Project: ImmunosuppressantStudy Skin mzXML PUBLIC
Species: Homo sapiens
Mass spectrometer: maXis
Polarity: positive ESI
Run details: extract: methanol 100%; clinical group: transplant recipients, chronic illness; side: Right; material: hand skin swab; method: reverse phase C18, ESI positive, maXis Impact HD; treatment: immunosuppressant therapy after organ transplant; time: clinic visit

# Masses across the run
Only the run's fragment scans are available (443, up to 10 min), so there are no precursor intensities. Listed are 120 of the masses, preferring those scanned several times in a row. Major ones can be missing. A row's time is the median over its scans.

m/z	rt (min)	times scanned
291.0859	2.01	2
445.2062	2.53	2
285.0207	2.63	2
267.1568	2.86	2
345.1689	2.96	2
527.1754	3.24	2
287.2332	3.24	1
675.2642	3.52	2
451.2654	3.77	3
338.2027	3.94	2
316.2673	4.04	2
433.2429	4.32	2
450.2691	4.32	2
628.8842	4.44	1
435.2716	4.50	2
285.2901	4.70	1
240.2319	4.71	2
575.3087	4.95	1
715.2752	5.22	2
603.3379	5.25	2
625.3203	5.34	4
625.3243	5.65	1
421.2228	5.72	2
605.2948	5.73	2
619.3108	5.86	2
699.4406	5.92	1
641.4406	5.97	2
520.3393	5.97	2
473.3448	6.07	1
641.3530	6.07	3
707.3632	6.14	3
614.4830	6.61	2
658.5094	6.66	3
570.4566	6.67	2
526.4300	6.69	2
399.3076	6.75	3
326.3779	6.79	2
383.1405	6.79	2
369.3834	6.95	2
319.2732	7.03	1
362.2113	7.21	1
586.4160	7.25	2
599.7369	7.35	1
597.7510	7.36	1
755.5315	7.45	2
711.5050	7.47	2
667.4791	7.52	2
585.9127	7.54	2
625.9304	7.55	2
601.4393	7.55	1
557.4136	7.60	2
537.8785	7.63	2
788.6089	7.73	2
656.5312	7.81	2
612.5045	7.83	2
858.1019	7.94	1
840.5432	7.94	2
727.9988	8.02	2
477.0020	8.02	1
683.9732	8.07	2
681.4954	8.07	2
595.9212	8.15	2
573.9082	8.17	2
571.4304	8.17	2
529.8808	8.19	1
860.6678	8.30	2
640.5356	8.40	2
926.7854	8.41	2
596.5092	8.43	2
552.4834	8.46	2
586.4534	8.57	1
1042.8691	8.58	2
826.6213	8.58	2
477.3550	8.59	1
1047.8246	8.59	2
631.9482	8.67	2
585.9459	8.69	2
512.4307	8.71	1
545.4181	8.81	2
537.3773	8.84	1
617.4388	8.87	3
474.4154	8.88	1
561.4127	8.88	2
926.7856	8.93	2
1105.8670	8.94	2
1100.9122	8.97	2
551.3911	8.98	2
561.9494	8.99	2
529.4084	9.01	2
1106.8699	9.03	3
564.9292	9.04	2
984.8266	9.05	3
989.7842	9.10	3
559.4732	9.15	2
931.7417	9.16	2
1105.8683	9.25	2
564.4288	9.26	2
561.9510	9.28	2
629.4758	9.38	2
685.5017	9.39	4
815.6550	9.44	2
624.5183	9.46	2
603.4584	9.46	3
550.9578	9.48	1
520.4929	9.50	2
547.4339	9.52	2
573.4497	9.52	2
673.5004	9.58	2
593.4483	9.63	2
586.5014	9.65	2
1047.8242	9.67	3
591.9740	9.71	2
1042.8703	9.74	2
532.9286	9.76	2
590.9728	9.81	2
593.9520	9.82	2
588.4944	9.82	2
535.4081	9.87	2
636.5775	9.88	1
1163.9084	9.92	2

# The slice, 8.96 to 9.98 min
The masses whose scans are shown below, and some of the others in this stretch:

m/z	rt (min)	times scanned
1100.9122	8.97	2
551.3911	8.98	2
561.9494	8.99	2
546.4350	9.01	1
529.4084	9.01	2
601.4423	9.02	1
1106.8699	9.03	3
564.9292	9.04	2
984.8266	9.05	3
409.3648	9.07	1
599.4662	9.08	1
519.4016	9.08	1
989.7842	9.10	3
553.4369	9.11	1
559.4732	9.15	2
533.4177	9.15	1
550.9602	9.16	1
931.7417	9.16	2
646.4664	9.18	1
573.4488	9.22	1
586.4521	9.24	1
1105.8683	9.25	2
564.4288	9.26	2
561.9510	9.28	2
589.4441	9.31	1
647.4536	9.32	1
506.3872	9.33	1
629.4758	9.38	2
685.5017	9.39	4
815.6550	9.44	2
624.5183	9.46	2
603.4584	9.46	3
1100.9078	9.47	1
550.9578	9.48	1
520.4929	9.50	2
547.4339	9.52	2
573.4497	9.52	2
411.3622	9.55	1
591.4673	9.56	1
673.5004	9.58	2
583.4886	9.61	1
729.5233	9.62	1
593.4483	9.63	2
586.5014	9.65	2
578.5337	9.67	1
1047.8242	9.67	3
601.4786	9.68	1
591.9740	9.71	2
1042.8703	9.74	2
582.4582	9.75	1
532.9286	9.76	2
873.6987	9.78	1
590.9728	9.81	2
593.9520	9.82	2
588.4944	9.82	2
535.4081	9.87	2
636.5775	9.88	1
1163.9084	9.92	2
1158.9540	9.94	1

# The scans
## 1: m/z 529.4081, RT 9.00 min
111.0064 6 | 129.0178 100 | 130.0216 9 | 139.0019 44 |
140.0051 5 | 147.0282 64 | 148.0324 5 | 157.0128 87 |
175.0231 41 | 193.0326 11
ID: Composition C30H57O7+; not identified further.
Peak assignments: 129.0178: C5H5O4+ | 147.0282: C5H7O5+ | 157.0128: C6H5O5+ | 175.0231: C6H7O6+

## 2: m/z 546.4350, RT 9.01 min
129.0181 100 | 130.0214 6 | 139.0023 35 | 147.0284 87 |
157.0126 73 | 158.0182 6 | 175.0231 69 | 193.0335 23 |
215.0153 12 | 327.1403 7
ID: C30H60NO7+; most likely C30H56O7 as [M+NH4]+. No structure assigned. Likely class: Carboxylic acids and derivatives.
Peak assignments: 129.0181: C5H5O4+ | 147.0284: C5H7O5+ | 157.0126: C6H5O5+ | 175.0231: C6H7O6+ | 193.0335: C6H9O7+

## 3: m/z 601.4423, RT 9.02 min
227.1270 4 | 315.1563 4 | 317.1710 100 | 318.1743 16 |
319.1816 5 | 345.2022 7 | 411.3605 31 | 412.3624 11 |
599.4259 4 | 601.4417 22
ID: Ion formula probably C37H61O6+. A better scan would help confirm this. Much of the strong signal is not assigned to this ion.

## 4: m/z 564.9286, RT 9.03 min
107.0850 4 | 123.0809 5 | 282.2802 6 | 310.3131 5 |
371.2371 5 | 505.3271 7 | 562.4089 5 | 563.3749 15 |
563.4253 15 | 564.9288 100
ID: Low-mass fragments fit 123.0809 C8H11O+, 107.0850 C8H11+. Formula: undetermined. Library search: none.

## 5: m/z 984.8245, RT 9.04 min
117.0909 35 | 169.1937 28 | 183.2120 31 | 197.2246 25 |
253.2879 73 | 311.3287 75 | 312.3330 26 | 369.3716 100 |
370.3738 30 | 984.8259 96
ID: Formula: undetermined. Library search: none.

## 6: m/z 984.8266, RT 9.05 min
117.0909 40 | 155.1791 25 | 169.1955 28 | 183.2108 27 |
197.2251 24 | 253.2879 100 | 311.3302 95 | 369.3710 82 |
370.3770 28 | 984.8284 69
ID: Ion formula probably C54H114NO13+.
Chance of each structure for C54H110O13 [M+NH4]+: CCCCCCCCCCCCCCCCCCOCC(C)OCC(C)OCC(C)OCC(C)OCC(C)OCC(C)OCC(C)OCC(C)OCC(C)OCC(C)OCC(C)OCC(C)O (in silico) (0.11) | none of these (0.89)
Peak assignments: 117.0909: C6H13O2+ | 155.1791: C11H23+ | 169.1955: C12H25+ | 183.2108: C13H27+ | 253.2879: C18H37+ | 311.3302: C21H43O+ | 369.3710: C24H49O2+ | 984.8284: precursor

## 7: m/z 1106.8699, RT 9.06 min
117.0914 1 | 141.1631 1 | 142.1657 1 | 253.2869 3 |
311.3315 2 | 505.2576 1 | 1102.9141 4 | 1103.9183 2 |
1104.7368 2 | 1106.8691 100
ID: Low-mass fragments fit 141.1631 C10H21+, 117.0914 C6H13O2+. Formula: undetermined. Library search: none.

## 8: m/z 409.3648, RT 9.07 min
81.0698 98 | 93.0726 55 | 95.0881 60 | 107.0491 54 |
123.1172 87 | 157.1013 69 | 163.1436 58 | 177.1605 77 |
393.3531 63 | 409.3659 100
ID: Low-mass fragments fit 163.1436 C7H19N2O2+, 157.1013 C12H13+, 123.1172 C9H15+, 81.0698 C6H9+. Formula: undetermined. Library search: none.

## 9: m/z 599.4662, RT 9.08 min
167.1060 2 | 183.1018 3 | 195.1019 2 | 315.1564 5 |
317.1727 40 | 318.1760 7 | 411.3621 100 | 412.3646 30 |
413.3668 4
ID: C38H63O5+; most likely C38H62O5 as [M+H]+. No structure assigned.
Chance of each structure for C38H62O5 [M+H]+: CCC(CCC(C)C1CCC2C3C(=O)C=C4CC(OC(=O)CCCCCCCC(=O)O)CCC4(C)C3CCC12C)C(C)C (in silico) (0.15) | none of these (0.85)
Peak assignments: 411.3621: C29H47O+

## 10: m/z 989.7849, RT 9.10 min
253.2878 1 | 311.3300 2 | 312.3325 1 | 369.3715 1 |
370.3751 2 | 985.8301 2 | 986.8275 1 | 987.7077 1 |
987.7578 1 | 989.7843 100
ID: Formula: undetermined. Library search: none.

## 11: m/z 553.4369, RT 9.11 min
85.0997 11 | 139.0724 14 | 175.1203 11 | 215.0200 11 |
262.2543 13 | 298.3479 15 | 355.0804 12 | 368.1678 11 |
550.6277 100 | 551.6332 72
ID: Formula: undetermined. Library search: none.

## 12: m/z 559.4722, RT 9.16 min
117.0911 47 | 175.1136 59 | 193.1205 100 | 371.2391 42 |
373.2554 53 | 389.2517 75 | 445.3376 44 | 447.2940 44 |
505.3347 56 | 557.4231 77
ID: Ion formula probably C36H63O4+. Much of the strong signal is not assigned to this ion.

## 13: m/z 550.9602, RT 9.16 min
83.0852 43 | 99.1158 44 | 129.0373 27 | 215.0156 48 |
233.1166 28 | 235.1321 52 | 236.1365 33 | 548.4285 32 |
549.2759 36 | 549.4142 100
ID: Low-mass fragments fit 99.1158 C7H15+, 83.0852 C6H11+. Formula: undetermined. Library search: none.

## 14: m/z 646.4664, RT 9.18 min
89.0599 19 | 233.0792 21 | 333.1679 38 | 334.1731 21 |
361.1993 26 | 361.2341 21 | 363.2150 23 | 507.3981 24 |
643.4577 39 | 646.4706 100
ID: Low-mass fragments fit 89.0599 C4H9O2+. Formula: undetermined. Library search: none.

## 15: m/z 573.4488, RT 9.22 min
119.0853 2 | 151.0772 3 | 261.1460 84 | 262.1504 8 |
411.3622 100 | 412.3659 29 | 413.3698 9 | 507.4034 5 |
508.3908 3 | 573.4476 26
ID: Ion formula probably C36H61O5+. A better scan would help confirm this.

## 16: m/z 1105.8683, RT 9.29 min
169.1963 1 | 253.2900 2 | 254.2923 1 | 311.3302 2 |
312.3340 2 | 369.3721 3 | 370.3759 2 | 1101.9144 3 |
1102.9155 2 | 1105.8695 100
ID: Ion formula probably C60H122NaO15+. Another ion of the same compound would help confirm this.

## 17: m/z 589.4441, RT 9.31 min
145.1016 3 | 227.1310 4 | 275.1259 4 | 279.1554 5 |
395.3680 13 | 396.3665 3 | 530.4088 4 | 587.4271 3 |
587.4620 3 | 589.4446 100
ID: Ion formula probably C36H61O6+. A better scan would help confirm this.

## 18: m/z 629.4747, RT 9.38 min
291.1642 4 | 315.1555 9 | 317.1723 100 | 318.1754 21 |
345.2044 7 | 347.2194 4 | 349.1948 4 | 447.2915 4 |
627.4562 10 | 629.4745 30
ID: Ion formula probably C37H66NaO6+. Another ion of the same compound would help confirm this.
Peak assignments: 315.1555: C17H24NaO4+ | 317.1723: C17H26NaO4+ | 629.4745: precursor

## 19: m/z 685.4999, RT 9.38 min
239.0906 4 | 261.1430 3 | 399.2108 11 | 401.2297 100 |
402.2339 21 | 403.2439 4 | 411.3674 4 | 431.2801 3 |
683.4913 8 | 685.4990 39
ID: Ion formula probably C40H70NaO7+.
Peak assignments: 401.2297: C22H34NaO5+ | 685.4990: precursor

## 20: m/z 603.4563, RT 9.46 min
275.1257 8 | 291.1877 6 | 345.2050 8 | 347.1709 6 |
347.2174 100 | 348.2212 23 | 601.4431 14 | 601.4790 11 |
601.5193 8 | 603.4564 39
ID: Ion formula probably C35H64NaO6+. A better scan would help confirm this.
Peak assignments: 275.1257: C14H20NaO4+ | 345.2050: C19H30NaO4+ | 347.2174: C19H32NaO4+ | 603.4564: precursor

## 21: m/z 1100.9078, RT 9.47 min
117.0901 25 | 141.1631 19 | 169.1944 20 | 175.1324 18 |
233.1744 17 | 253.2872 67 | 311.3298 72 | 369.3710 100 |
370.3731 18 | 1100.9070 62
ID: C60H126NO15+; most likely C60H122O15 as [M+NH4]+. No structure assigned.
Chance of each structure for C60H122O15 [M+NH4]+: CCCCCCCCCCCCCCCCCCOCC(C)OCC(C)OCC(C)OCC(C)OCC(C)OCC(C)OCC(C)OCC(C)OCC(C)OCC(C)OCC(C)OCC(C)OCC(C)OCC(C)O (in silico) (0.13) | CCCCCCCCCCCCCCCCCCOC(C)COC(C)COC(C)COC(C)COC(C)COC(C)COC(C)COC(C)COC(C)COC(C)COC(C)COC(C)COC(C)COC(C)CO (in silico) (0.04) | none of these (0.83)
Peak assignments: 117.0901: C6H13O2+ | 141.1631: C10H21+ | 169.1944: C12H25+ | 175.1324: C9H19O3+ | 233.1744: C12H25O4+ | 311.3298: C21H43O+ | 369.3710: C24H49O2+ | 1100.9070: precursor

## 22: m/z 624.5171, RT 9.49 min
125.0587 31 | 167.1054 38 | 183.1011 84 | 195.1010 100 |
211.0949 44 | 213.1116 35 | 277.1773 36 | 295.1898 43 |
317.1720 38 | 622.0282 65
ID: Ion formula probably C37H70NO6+. A better scan would help confirm this.

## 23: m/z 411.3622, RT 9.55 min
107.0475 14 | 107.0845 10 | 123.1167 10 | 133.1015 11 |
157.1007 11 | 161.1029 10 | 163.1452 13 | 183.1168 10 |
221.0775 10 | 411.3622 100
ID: Ion formula probably C29H47O+.

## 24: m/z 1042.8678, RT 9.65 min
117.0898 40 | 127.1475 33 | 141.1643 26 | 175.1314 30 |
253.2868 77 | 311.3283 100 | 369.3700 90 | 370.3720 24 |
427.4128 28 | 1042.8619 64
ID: Low-mass fragments fit 141.1643 C10H21+, 127.1475 C9H19+. Formula: undetermined. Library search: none.

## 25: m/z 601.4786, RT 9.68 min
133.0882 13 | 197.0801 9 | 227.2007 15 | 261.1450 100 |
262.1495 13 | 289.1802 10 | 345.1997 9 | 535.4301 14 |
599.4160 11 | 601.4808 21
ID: Formula: undetermined. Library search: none.

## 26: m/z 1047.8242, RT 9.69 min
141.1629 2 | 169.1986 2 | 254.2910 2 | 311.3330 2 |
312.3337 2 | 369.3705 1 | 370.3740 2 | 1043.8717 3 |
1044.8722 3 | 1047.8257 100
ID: Ion formula probably C57H116NaO14+. Another ion of the same compound would help confirm this.

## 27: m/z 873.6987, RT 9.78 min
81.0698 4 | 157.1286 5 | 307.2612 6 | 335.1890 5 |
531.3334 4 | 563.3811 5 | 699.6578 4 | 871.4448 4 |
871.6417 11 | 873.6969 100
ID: Low-mass fragments fit 81.0698 C6H9+. Formula: undetermined. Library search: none.

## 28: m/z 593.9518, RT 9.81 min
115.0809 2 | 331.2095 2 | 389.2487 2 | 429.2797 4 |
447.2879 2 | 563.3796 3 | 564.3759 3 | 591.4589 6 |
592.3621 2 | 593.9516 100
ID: Formula: undetermined. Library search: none.

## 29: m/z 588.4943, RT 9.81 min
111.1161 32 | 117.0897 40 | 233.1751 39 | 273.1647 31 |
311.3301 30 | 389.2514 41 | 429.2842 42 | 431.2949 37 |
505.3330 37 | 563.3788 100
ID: Low-mass fragments fit 111.1161 C8H15+. Formula: undetermined. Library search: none.

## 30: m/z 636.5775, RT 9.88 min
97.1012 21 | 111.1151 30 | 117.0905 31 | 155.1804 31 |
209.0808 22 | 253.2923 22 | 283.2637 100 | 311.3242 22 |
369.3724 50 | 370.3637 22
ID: Ion formula probably C36H78NO7+. A better scan would help confirm this.

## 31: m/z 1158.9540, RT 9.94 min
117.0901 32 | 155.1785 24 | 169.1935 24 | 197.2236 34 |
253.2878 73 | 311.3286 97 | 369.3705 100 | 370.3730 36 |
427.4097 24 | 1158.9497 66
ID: Ion formula probably C63H132NO16+.
Chance of each structure for C63H128O16 [M+NH4]+: CCCCCCCCCCCCCCCCCCOC(C)COC(C)COC(C)COC(C)COC(C)COC(C)COC(C)COC(C)COC(C)COC(C)COC(C)COC(C)COC(C)COC(C)COC(C)CO (0.12) | CCCCCCCCCCCCCCCCCCOCC(C)OCC(C)OCC(C)OCC(C)OCC(C)OCC(C)OCC(C)OCC(C)OCC(C)OCC(C)OCC(C)OCC(C)OCC(C)OCC(C)OCC(C)O (in silico) (0.11) | none of these (0.77)
Peak assignments: 117.0901: C6H13O2+ | 155.1785: C11H23+ | 253.2878: C18H37+ | 369.3705: C24H49O2+ | 1158.9497: precursor

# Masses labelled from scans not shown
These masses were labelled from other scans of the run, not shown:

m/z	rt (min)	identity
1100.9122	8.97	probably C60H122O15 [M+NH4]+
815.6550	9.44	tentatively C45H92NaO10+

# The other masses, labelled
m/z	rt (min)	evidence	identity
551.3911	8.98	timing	probably [M+Na]+ of the molecule that gives 546.4350 (C30H56O7)
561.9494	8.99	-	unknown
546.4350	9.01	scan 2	probably C30H56O7 [M+NH4]+
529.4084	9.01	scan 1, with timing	probably [M+H]+ of the molecule that gives 546.4350 (C30H56O7)
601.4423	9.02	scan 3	tentatively C37H61O6+ (the spectrum may be mixed)
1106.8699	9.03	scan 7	unknown
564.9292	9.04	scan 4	unknown
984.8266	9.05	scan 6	tentatively C54H114NO13+
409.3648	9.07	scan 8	unknown
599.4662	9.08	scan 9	probably C38H62O5 [M+H]+
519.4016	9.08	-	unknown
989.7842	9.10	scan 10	unknown
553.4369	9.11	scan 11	unknown
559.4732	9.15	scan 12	tentatively C36H63O4+ (the spectrum may be mixed)
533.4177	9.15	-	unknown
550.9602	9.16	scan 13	unknown
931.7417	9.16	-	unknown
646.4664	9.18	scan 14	unknown
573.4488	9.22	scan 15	tentatively C36H61O5+
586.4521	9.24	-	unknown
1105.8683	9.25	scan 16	tentatively C60H122NaO15+
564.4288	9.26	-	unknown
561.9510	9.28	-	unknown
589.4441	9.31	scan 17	tentatively C36H61O6+
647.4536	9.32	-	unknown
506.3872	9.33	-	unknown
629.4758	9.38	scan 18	tentatively C37H66NaO6+
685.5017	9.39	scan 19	tentatively C40H70NaO7+
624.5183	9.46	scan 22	tentatively C37H70NO6+
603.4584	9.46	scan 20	tentatively C35H64NaO6+
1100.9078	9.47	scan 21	probably C60H122O15 [M+NH4]+
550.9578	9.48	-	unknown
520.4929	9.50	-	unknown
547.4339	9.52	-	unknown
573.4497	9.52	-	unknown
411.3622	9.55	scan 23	tentatively C29H47O+
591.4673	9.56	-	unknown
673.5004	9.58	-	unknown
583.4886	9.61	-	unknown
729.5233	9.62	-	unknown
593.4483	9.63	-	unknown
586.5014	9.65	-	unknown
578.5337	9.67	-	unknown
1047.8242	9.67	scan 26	tentatively C57H116NaO14+
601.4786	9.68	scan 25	unknown
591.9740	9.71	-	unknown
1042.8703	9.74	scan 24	unknown
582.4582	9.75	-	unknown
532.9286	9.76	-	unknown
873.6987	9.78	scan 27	unknown
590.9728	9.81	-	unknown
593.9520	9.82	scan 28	unknown
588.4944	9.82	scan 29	unknown
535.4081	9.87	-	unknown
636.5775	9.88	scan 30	tentatively C36H78NO7+
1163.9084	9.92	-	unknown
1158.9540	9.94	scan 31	tentatively C63H132NO16+

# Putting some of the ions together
- At 9.01 min, 3 masses probably come from one molecule, C30H56O7: 546.4350 [M+NH4]+, 529.4084 [M+H]+ and 551.3911 [M+Na]+.